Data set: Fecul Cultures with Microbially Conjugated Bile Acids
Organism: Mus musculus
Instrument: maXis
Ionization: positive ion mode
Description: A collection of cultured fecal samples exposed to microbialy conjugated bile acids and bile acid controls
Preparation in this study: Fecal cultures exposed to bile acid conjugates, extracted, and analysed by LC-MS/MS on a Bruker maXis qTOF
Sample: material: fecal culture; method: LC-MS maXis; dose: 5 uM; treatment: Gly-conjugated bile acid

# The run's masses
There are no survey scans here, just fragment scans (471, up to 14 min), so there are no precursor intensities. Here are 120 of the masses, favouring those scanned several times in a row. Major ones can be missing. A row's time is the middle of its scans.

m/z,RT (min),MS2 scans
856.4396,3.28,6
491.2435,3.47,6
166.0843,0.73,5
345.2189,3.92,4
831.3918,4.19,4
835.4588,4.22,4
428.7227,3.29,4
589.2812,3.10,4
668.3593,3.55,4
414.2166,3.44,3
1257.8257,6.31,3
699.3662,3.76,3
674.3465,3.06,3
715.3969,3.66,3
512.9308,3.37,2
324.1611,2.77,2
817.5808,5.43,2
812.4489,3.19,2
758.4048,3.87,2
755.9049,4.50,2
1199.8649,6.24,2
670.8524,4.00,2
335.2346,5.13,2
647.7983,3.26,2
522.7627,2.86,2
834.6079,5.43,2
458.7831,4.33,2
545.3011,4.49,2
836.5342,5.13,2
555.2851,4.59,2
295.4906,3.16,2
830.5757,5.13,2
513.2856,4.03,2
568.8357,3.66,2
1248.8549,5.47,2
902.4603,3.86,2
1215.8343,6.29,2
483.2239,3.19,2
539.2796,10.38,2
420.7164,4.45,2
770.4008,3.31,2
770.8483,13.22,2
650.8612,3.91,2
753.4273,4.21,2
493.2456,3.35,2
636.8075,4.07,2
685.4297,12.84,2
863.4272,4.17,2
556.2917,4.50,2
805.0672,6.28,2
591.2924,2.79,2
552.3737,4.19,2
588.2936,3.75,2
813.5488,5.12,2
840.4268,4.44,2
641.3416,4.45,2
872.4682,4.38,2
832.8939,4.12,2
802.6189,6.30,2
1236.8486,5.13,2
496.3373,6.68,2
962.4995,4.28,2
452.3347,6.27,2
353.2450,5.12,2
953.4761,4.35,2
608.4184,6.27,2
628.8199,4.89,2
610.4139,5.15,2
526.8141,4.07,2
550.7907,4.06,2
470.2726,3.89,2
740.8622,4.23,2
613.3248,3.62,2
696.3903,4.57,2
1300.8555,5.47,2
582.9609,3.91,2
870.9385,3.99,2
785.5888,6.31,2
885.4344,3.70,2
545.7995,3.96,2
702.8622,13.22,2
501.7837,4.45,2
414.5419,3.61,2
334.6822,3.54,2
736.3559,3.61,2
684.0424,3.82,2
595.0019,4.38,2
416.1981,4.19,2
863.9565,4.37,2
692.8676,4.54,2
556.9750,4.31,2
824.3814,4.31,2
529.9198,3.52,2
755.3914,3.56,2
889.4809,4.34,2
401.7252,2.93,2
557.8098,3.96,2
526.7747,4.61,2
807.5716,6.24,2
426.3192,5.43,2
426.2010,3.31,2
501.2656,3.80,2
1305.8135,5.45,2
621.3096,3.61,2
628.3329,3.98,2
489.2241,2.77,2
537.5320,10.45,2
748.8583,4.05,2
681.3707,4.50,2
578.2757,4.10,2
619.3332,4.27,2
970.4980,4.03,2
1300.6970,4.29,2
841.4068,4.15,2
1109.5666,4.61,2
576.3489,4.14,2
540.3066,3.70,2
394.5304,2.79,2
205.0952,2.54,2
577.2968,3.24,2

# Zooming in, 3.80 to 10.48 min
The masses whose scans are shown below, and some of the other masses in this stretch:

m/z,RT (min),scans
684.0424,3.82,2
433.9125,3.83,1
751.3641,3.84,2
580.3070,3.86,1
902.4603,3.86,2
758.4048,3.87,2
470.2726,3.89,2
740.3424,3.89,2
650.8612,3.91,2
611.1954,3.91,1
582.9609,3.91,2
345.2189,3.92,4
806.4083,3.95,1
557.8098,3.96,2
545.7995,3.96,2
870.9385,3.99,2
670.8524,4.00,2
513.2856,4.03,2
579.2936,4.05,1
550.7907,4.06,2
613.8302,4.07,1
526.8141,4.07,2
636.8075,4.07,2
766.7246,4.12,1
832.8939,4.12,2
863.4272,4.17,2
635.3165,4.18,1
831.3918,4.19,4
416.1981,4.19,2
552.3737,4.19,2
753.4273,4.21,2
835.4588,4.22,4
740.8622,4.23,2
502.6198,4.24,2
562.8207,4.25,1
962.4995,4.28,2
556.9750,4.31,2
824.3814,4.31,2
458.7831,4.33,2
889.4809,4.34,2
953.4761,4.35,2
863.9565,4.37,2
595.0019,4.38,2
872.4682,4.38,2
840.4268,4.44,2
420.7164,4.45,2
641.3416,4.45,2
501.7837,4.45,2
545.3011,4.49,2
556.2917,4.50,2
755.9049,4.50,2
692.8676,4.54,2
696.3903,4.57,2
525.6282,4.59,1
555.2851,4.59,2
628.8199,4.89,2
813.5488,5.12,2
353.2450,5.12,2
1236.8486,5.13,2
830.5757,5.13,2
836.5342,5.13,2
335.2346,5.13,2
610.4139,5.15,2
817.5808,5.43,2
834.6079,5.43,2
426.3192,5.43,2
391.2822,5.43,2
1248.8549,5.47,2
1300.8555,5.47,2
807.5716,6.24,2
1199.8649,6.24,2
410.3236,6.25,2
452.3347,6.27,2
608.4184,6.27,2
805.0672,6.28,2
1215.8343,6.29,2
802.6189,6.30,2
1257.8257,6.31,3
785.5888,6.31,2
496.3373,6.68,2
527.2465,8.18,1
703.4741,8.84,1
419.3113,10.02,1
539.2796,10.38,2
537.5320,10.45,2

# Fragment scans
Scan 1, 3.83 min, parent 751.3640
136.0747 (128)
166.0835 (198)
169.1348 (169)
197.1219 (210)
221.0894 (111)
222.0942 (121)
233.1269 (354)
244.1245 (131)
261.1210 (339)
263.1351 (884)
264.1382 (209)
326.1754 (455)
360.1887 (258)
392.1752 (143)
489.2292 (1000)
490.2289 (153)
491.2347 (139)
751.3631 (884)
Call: Tentatively CC(C)C(NC(=O)C1CCCN1C(=O)C(N)Cc1ccc(O)cc1)C(=O)NC(CCC(=O)O)C(=O)N1CCCC1C(=O)NC(Cc1ccccc1)C(=O)O or a related isomer (C38H50N6O10, [M+H]+). (p = 0.51).
Annotated peaks:
- m/z 136.0747 C8H10NO+
- m/z 197.1219 C5H17N4O4+
- m/z 221.0894 C11H13N2O3+
- m/z 222.0942 C8H16NO6+
- m/z 233.1269 C13H17N2O2+
- m/z 244.1245 C5H18N5O6+
- m/z 261.1210 C14H17N2O3+
- m/z 263.1351 C14H19N2O3+
- m/z 326.1754 C13H28NO8+
- m/z 360.1887 C19H26N3O4+
- m/z 490.2289 C28H32N3O5+
- m/z 751.3631 C38H51N6O10+ (precursor)

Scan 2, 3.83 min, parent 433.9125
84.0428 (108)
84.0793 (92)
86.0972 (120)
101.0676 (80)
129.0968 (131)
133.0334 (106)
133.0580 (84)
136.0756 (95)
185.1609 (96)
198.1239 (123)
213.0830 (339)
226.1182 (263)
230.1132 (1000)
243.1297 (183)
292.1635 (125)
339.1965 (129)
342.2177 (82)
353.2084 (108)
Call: Small ions: 136.0756 C8H10NO+, 84.0793 C5H10N+. No confident formula. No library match.

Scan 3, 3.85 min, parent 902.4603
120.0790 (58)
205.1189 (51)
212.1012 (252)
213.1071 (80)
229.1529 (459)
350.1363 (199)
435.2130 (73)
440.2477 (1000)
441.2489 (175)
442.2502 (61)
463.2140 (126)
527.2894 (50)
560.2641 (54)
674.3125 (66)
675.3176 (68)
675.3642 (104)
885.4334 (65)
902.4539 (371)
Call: Ion C42H64N9O13+, likely [M+H]+ of C42H63N9O13; structure open. (p = 0.93). Likely class: Peptidomimetics.
Annotated peaks:
- m/z 120.0790 C8H10N+
- m/z 212.1012 C9H14N3O3+
- m/z 229.1529 C11H21N2O3+
- m/z 885.4334 C42H61N8O13+ loss of NH3
- m/z 902.4539 C42H64N9O13+ (precursor)
Candidates for C42H63N9O13 [M+H]+, with the chance of each:
- CCC(C)C(NC(=O)C1CCCN1C(=O)C(CC(N)=O)NC(=O)C1CCCN1C(=O)C(NC(=O)C(CC(=O)O)NC(=O)C(CO)NC(=O)C(N)Cc1ccccc1)C(C)CC)C(=O)O, p=0.27
- something else, p=0.73

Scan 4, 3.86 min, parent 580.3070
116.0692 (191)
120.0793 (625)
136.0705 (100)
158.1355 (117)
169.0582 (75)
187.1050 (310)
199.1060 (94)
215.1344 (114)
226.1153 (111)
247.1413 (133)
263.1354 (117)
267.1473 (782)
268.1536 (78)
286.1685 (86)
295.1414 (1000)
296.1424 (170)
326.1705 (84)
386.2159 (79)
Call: [M+H]+ of C31H41N5O6; probably CC(NC(=O)C(NC(=O)C(Cc1ccccc1)NC(=O)C(N)Cc1ccccc1)C(C)C)C(=O)N1CCCC1C(=O)O or a near isomer. (p = 0.74). Likely class: Polypeptides.
Annotated peaks:
- m/z 116.0692 C5H10NO2+
- m/z 120.0793 C8H10N+
- m/z 136.0705 C3H10N3O3+
- m/z 169.0582 C7H9N2O3+
- m/z 187.1050 C8H15N2O3+
- m/z 199.1060 C9H15N2O3+
- m/z 226.1153 C10H16N3O3+
- m/z 247.1413 C14H19N2O2+
- m/z 263.1354 C14H19N2O3+
- m/z 267.1473 C17H19N2O+
- m/z 286.1685 C8H24N5O6+
- m/z 295.1414 C18H19N2O2+

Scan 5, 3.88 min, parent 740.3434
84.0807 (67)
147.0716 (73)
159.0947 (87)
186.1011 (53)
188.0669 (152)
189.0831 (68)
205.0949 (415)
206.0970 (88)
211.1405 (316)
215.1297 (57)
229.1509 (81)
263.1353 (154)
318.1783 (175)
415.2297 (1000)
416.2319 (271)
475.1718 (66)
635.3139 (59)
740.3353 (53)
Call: Formula C39H43F2N9O4 ([M+H]+), rings plus double bonds: 22. No structure assigned.
Annotated peaks:
- m/z 84.0807 C5H10N+
- m/z 740.3353 C39H44F2N9O4+ (precursor)

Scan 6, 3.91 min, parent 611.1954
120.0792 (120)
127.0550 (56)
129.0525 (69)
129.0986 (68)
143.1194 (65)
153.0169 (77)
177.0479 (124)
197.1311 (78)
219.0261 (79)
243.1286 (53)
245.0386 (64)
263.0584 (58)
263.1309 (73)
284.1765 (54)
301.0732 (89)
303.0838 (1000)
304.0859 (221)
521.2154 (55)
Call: Small ions: 120.0792 C8H10N+. No confident formula. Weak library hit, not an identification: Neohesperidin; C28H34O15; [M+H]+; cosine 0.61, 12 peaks.

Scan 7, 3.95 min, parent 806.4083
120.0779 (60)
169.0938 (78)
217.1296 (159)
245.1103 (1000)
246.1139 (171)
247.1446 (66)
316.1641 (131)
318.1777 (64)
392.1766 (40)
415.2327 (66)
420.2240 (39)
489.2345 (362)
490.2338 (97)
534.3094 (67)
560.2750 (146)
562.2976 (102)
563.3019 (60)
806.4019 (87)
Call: Tentatively CC(NC(=O)C(NC(=O)C(N)Cc1ccccc1)C(C)C)C(=O)N1CCCC1C(=O)NC(Cc1ccccc1)C(=O)N1CCCC1C(=O)NC(CCC(=O)O)C(=O)O or a related isomer (C41H55N7O10, [M+H]+). (p = 0.58). Likely class: Carboxylic acids and derivatives.
Annotated peaks:
- m/z 247.1446 C19H19+
- m/z 318.1777 C17H24N3O3+
- m/z 806.4019 C41H56N7O10+ (precursor)

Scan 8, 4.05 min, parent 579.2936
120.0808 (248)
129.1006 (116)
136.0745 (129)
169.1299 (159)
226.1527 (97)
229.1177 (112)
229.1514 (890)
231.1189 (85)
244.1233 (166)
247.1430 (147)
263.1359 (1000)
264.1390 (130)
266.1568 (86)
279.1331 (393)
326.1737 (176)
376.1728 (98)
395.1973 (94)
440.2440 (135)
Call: Small ions: 120.0808 C8H10N+. Commonly read as 120.0808 (phenylalanine immonium), though other structures fit. No confident formula. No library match.

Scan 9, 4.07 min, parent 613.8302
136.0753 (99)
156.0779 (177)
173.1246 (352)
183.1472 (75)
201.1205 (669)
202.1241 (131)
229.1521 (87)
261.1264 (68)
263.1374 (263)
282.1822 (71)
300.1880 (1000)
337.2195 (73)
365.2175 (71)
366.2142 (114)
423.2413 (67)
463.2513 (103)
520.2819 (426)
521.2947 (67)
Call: Small ions: 136.0753 C8H10NO+. No confident formula. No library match.

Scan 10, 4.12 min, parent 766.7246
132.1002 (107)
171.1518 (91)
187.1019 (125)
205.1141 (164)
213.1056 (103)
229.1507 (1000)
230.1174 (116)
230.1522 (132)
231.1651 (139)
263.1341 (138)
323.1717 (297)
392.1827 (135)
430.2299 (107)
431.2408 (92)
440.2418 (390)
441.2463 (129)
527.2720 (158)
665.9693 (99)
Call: Ion formula probably C48H96NO5+. Much of the strong signal is not assigned to this ion.

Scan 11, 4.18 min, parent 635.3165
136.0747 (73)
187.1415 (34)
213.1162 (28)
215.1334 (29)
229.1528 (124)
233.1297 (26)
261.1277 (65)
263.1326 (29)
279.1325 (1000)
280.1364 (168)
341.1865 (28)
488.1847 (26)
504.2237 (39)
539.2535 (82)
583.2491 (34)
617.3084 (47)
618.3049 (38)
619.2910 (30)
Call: No confident formula. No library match.

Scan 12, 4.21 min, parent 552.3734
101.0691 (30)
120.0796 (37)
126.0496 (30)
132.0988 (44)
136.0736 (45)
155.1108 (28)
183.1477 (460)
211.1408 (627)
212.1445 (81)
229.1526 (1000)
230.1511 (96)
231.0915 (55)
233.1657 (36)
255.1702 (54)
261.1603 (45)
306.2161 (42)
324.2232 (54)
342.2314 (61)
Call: Ion C28H50N5O6+, likely [M+H]+ of C28H49N5O6; structure open. (p = 0.94).
Annotated peaks:
- m/z 136.0736 C8H10NO+
- m/z 183.1477 C10H19N2O+
- m/z 229.1526 C11H21N2O3+
- m/z 230.1511 C15H20NO+
- m/z 261.1603 C20H21+
- m/z 342.2314 C12H32N5O6+
Candidates for C28H49N5O6 [M+H]+, with the chance of each:
- CC(C)CC(N)C(=O)N1CCCC1C(=O)NC(CC(C)C)C(=O)N1CCCC1C(=O)NC(CC(C)C)C(=O)O, p=0.33
- CCC(C)C(N)C(=O)N1CCCC1C(=O)NC(C(=O)N1CCCC1C(=O)NC(C(=O)O)C(C)CC)C(C)CC (in silico), p=0.10
- something else, p=0.57

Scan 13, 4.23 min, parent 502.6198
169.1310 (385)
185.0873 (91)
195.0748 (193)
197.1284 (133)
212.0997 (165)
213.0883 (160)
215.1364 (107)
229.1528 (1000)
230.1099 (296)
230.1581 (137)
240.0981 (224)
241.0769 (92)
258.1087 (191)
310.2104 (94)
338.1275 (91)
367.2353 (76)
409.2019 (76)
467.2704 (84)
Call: No confident formula. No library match.

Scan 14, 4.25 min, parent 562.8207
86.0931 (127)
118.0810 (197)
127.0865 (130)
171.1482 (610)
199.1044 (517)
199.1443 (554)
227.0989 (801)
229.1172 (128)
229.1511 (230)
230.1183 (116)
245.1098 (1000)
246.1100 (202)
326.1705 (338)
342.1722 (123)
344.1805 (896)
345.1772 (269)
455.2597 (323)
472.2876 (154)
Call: Small ions: 127.0865 C6H11N2O+. No confident formula. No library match.

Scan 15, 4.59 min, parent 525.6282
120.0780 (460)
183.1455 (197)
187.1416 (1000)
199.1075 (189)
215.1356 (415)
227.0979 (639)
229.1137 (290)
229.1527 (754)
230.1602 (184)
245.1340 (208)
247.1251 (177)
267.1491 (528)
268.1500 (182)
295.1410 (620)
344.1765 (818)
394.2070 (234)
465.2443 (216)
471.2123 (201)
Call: No confident formula. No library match.

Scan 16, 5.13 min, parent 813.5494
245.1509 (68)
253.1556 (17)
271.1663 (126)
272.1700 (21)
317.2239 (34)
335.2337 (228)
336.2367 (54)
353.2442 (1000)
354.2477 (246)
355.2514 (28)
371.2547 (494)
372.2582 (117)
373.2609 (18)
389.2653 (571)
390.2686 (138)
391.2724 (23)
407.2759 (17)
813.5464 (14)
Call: Composition C48H77O10+; not identified further. (p = 1.00). Likely class: Steroids and steroid derivatives.
Annotated peaks:
- m/z 245.1509 C16H21O2+
- m/z 271.1663 C18H23O2+
- m/z 335.2337 C24H31O+
- m/z 353.2442 C24H33O2+
- m/z 371.2547 C24H35O3+
- m/z 389.2653 C24H37O4+
- m/z 813.5464 C48H77O10+ (precursor)

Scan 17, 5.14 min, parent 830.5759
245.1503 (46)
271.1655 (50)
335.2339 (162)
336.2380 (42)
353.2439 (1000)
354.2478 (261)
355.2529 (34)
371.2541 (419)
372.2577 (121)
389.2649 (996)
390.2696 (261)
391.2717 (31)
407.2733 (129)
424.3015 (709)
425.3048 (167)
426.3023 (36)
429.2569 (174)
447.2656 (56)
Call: Tentatively 3-alpha-7-beta-12-keto, CC(CCC(=O)O)C1CCC2C3C(O)CC4CC(O)CCC4(C)C3CC(=O)C12C (C24H38O5, [2M+NH4]+). (p = 0.69). Likely class: Steroids and steroid derivatives. Another ion of the same compound would help confirm this.
Annotated peaks:
- m/z 245.1503 C16H21O2+
- m/z 271.1655 C18H23O2+
- m/z 335.2339 C24H31O+
- m/z 353.2439 C24H33O2+
- m/z 371.2541 C24H35O3+
- m/z 389.2649 C24H37O4+
- m/z 407.2733 C24H39O5+
- m/z 424.3015 C24H42NO5+
- m/z 447.2656 C33H35O+

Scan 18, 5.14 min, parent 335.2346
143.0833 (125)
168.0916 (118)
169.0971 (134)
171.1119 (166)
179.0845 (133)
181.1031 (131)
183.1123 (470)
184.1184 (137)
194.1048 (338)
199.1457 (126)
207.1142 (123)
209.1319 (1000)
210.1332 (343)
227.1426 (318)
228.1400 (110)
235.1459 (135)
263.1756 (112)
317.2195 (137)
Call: Ion formula probably C24H31O+. Possibly formed in the source.

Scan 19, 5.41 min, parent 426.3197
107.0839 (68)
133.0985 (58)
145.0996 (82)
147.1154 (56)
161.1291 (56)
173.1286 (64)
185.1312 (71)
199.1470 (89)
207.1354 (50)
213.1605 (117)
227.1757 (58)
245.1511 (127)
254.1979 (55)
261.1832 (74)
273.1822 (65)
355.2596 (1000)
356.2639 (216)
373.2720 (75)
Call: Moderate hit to cholic acid, CC(CCC(=O)O)C1CCC2C3C(O)CC4CC(O)CCC4(C)C3CC(O)C12C; C24H40O5 as [M+NH4]+. The formula is firmer than the structure. Compound class: Steroids and steroid derivatives.
Annotated peaks:
- m/z 107.0839 C8H11+
- m/z 133.0985 C10H13+
- m/z 145.0996 C11H13+
- m/z 147.1154 C11H15+
- m/z 185.1312 C14H17+
- m/z 199.1470 C15H19+
- m/z 213.1605 C16H21+
- m/z 227.1757 C17H23+
- m/z 355.2596 C24H35O2+

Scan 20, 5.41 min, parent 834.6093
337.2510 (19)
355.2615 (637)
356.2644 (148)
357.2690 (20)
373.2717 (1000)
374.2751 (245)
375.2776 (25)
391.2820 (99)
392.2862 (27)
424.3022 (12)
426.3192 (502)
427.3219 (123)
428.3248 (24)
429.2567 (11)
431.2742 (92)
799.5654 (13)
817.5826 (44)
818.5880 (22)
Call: Elutes with scan 19, and the two masses fit one molecule, C24H40O5, as [M+NH4]+ there and [2M+NH4]+ here. The ion is then C48H84NO10+.
Annotated peaks:
- m/z 355.2615 C24H35O2+
- m/z 373.2717 C24H37O3+
- m/z 391.2820 C24H39O4+
- m/z 426.3192 C24H44NO5+
- m/z 431.2742 C26H39O5+

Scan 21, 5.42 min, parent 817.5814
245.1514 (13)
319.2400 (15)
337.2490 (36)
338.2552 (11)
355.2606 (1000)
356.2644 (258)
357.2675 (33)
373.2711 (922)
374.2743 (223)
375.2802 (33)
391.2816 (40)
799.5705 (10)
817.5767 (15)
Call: Elutes with scan 19, and together they fit one molecule, C24H40O5, as [M+NH4]+ there and [2M+H]+ here. That would make the ion C48H81O10+.
Annotated peaks:
- m/z 355.2606 C24H35O2+
- m/z 373.2711 C24H37O3+
- m/z 391.2816 C24H39O4+
- m/z 817.5767 C48H81O10+ (precursor)

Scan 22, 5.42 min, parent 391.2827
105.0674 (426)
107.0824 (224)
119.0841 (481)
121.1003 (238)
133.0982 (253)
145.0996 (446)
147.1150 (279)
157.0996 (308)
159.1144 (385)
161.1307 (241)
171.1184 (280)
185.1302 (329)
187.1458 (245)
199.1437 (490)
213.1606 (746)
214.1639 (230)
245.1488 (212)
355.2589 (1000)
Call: Ion C24H39O4+, likely [M+H-H2O]+ of C24H40O5; structure open. (p = 0.95). Likely class: Steroids and steroid derivatives.
Annotated peaks:
- m/z 119.0841 C9H11+
- m/z 121.1003 C9H13+
- m/z 145.0996 C11H13+
- m/z 147.1150 C11H15+
- m/z 157.0996 C12H13+
- m/z 159.1144 C12H15+
- m/z 161.1307 C12H17+
- m/z 185.1302 C14H17+
- m/z 187.1458 C14H19+
- m/z 213.1606 C16H21+
- m/z 355.2589 C24H35O2+ loss of 2 H2O
Candidates, with the chance of each:
- 3alpha,12alpha-Dihydroxy-5beta-chol-8-en-24-oic Acid, CC(CCC(=O)O)C1CCC2C3=C(CC(O)C21C)C1(C)CCC(O)CC1CC3 as [M+H]+, p=0.16
- cholic acid, CC(CCC(=O)O)C1CCC2C3C(O)CC4CC(O)CCC4(C)C3CC(O)C12C as [M+H-H2O]+, p=0.10
- avicholic acid, CC(CCC(=O)O)C1C(O)CC2C3C(O)CC4CC(O)CCC4(C)C3CCC21C as [M+H-H2O]+, p=0.03
- something else, p=0.71

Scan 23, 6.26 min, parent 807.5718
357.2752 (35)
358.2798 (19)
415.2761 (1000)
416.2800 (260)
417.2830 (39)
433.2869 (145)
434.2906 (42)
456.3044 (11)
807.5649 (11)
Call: Composition C48H80NaO8+; not identified further. (p = 1.00). Likely class: Steroids and steroid derivatives.
Annotated peaks:
- m/z 415.2761 C24H40NaO4+
- m/z 807.5649 C48H80NaO8+ (precursor)

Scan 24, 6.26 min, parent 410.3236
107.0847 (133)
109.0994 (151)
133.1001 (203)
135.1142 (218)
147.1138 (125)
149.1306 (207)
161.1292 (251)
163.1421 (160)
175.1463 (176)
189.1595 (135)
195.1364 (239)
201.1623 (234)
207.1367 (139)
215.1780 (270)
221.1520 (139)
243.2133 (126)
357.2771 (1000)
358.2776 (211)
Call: Level 3: C24H40O4 | [M+NH4]+ | ChenoDeoxyCholic acid or isomer | C1(C(C)CCC(=O)O)CCC2C3C(O)CC4CC(O)CCC4(C)C3CCC12C The isomer Deoxycholic acid (CC(CCC(=O)O)C1CCC2C3CCC4CC(O)CCC4(C)C3CC(O)C12C) fits about as well. (Steroids and steroid derivatives).
Annotated peaks:
- m/z 107.0847 C8H11+
- m/z 109.0994 C8H13+
- m/z 133.1001 C10H13+
- m/z 135.1142 C10H15+
- m/z 149.1306 C11H17+
- m/z 175.1463 C13H19+
- m/z 195.1364 C12H19O2+
- m/z 201.1623 C15H21+
- m/z 207.1367 C13H19O2+
- m/z 215.1780 C16H23+
- m/z 221.1520 C14H21O2+
- m/z 357.2771 C24H37O2+ loss of 2 H2O + NH3

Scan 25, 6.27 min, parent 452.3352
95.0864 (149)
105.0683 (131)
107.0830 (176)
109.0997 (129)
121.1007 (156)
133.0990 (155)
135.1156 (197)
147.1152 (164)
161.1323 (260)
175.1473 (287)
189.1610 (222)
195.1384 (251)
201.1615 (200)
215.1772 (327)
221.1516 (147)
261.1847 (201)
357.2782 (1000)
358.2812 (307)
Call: Composition C26H46NO5+; not identified further.

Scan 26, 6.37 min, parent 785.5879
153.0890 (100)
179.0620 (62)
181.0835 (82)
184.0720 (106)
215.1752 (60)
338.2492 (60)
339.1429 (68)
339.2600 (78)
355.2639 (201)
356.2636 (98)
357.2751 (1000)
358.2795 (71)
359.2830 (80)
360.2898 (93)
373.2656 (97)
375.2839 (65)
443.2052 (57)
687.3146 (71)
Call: Appears at about the same time as scan 24, and together they fit one molecule, C24H40O4, as [M+NH4]+ there and [2M+H]+ here. So this ion is probably C48H81O8+.
Annotated peaks:
- m/z 153.0890 C9H13O2+
- m/z 181.0835 C10H13O3+
- m/z 339.1429 C17H23O7+
- m/z 357.2751 C24H37O2+
- m/z 375.2839 C24H39O3+

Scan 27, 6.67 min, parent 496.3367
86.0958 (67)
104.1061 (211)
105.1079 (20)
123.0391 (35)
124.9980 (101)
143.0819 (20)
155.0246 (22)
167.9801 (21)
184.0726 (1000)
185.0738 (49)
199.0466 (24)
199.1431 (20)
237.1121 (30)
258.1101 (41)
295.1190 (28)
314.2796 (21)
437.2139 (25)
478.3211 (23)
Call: Level 3: LPC 16:0 | C24H50NO7P | [M+H]+. Branching and the place of the chain on the backbone are not determined.
Annotated peaks:
- m/z 86.0958 C5H12N+
- m/z 104.1061 C5H14NO+
- m/z 124.9980 C2H6O4P+

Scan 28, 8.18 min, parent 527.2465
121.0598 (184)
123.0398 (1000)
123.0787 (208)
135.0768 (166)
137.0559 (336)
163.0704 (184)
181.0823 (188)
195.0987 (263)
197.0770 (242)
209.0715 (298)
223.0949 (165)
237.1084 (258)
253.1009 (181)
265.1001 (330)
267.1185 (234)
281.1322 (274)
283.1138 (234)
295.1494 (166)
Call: Tentative formulas, best first: C23H41N2NaO8P+ 0.10. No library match.

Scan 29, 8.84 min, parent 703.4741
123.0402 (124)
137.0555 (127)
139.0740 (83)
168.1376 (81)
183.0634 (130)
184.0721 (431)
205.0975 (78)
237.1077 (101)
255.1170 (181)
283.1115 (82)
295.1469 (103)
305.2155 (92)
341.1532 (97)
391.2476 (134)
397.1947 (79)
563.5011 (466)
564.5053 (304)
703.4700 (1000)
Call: Small ions: 168.1376 C10H18NO+. No confident formula. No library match.

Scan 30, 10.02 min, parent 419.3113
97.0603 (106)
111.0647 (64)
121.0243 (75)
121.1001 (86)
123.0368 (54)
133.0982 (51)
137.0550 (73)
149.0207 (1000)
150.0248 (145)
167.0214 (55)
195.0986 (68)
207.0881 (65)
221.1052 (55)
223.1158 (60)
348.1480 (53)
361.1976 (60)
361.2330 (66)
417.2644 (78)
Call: Ion C26H43O4+, likely [M+H]+ of C26H42O4; structure open. (p = 0.91). Likely class: Benzene and substituted derivatives. This scan alone may not settle the call.
Annotated peaks:
- m/z 121.1001 C9H13+
- m/z 149.0207 C8H5O3+
- m/z 195.0986 C11H15O3+
- m/z 361.2330 C22H33O4+ loss of C4H10

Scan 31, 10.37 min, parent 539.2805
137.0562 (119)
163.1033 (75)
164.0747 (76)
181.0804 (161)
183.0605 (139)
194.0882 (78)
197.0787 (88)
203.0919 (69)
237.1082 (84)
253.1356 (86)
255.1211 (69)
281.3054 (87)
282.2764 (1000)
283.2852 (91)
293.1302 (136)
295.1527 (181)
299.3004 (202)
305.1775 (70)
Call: Ion formula probably C26H44NaO10+. The call may need more than this one scan. Much of the strong signal is not assigned to this ion.

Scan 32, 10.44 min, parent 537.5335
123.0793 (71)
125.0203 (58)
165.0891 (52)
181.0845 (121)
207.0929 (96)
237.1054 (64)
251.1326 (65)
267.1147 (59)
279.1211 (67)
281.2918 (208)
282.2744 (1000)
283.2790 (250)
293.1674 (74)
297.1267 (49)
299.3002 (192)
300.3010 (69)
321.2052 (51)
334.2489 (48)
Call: Ion formula probably C34H69N2O2+. (p = 0.56).
Annotated peaks:
- m/z 123.0793 C8H11O+
- m/z 165.0891 C10H13O2+
- m/z 281.2918 C18H37N2+
- m/z 282.2744 C18H36NO+
- m/z 299.3002 C18H39N2O+
Candidates for C34H68N2O2 [M+H]+, with the chance of each:
- N-[2-(hexadecanoylamino)ethyl]hexadecanamide, CCCCCCCCCCCCCCCC(=O)NCCNC(=O)CCCCCCCCCCCCCCC, p=0.34
- something else, p=0.66

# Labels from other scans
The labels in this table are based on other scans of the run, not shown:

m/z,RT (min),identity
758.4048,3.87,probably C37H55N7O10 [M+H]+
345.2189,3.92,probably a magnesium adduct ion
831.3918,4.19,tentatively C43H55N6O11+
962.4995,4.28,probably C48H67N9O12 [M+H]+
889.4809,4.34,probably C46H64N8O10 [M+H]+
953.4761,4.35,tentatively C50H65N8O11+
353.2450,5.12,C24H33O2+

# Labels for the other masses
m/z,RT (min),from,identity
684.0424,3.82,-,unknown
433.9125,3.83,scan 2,unknown
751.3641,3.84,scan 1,"tentatively CC(C)C(NC(=O)C1CCCN1C(=O)C(N)Cc1ccc(O)cc1)C(=O)NC(CCC(=O)O)C(=O)N1CCCC1C(=O)NC(Cc1ccccc1)C(=O)O or an isomer, C38H50N6O10 [M+H]+"
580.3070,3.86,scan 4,"likely CC(NC(=O)C(NC(=O)C(Cc1ccccc1)NC(=O)C(N)Cc1ccccc1)C(C)C)C(=O)N1CCCC1C(=O)O or an isomer, C31H41N5O6 [M+H]+"
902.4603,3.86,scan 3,probably C42H63N9O13 [M+H]+
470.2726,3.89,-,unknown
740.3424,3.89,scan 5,probably C39H43F2N9O4 [M+H]+
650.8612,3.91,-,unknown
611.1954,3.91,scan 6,unknown
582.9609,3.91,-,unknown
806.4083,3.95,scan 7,"tentatively CC(NC(=O)C(NC(=O)C(N)Cc1ccccc1)C(C)C)C(=O)N1CCCC1C(=O)NC(Cc1ccccc1)C(=O)N1CCCC1C(=O)NC(CCC(=O)O)C(=O)O or an isomer, C41H55N7O10 [M+H]+"
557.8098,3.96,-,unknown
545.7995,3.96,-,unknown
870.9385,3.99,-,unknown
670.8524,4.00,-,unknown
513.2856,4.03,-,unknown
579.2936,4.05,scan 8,unknown
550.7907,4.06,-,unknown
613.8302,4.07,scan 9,unknown
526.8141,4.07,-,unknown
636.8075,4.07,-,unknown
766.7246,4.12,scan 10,tentatively C48H96NO5+ (the spectrum may be mixed)
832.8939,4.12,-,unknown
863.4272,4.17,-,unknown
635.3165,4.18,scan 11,unknown
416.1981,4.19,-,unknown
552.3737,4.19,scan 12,probably C28H49N5O6 [M+H]+
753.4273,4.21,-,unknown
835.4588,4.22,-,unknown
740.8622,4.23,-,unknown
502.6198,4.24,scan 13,unknown
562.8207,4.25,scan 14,unknown
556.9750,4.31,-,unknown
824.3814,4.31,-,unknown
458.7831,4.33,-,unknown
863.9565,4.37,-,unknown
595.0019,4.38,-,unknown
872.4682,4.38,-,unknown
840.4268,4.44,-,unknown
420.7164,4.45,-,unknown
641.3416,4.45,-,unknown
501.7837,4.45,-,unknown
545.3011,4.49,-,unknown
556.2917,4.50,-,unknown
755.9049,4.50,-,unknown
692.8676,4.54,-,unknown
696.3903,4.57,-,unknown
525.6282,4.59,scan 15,unknown
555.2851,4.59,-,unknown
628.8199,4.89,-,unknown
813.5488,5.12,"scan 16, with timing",probably [2M+H]+ of the molecule that gives 830.5757 (tentatively 3-alpha-7-beta-12-keto)
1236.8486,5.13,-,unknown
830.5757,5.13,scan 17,"tentatively 3-alpha-7-beta-12-keto, C24H38O5 [2M+NH4]+"
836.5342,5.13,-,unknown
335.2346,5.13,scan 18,tentatively C24H31O+
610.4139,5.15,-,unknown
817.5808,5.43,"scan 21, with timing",probably [2M+H]+ of the molecule that gives 426.3192 (tentatively cholic acid or an isomer)
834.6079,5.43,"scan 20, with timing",probably [2M+NH4]+ of the molecule that gives 426.3192 (tentatively cholic acid or an isomer)
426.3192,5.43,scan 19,"tentatively cholic acid or an isomer, C24H40O5 [M+NH4]+"
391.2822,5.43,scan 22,probably C24H40O5 [M+H-H2O]+
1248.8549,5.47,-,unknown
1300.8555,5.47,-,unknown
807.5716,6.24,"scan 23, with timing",probably [2M+Na]+ of the molecule that gives 410.3236 (tentatively ChenoDeoxyCholic acid or an isomer)
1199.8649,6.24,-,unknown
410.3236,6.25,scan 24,"tentatively ChenoDeoxyCholic acid or an isomer, C24H40O4 [M+NH4]+"
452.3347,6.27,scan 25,probably C26H46NO5+
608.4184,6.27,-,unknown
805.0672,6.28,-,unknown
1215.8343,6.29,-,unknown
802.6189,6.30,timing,probably [2M+NH4]+ of the molecule that gives 410.3236 (tentatively ChenoDeoxyCholic acid or an isomer)
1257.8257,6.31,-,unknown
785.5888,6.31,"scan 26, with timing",probably [2M+H]+ of the molecule that gives 410.3236 (tentatively ChenoDeoxyCholic acid or an isomer)
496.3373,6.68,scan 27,"LPC 16:0, C24H50NO7P [M+H]+"
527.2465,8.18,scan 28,unknown
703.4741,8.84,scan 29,unknown
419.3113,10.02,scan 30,probably C26H42O4 [M+H]+
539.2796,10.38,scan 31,tentatively C26H44NaO10+ (the spectrum may be mixed)
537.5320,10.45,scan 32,tentatively C34H69N2O2+

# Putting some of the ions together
- At 5.13 min, 2 masses probably come from one molecule, tentatively 3-alpha-7-beta-12-keto (C24H38O5): 830.5757 [2M+NH4]+ and 813.5488 [2M+H]+.
- At 5.43 min, 3 masses probably come from one molecule, tentatively cholic acid or an isomer (C24H40O5): 426.3192 [M+NH4]+, 817.5808 [2M+H]+ and 834.6079 [2M+NH4]+.
- At 6.25 min, 4 masses probably come from one molecule, tentatively ChenoDeoxyCholic acid or an isomer (C24H40O4): 410.3236 [M+NH4]+, 785.5888 [2M+H]+, 807.5716 [2M+Na]+ and 802.6189 [2M+NH4]+.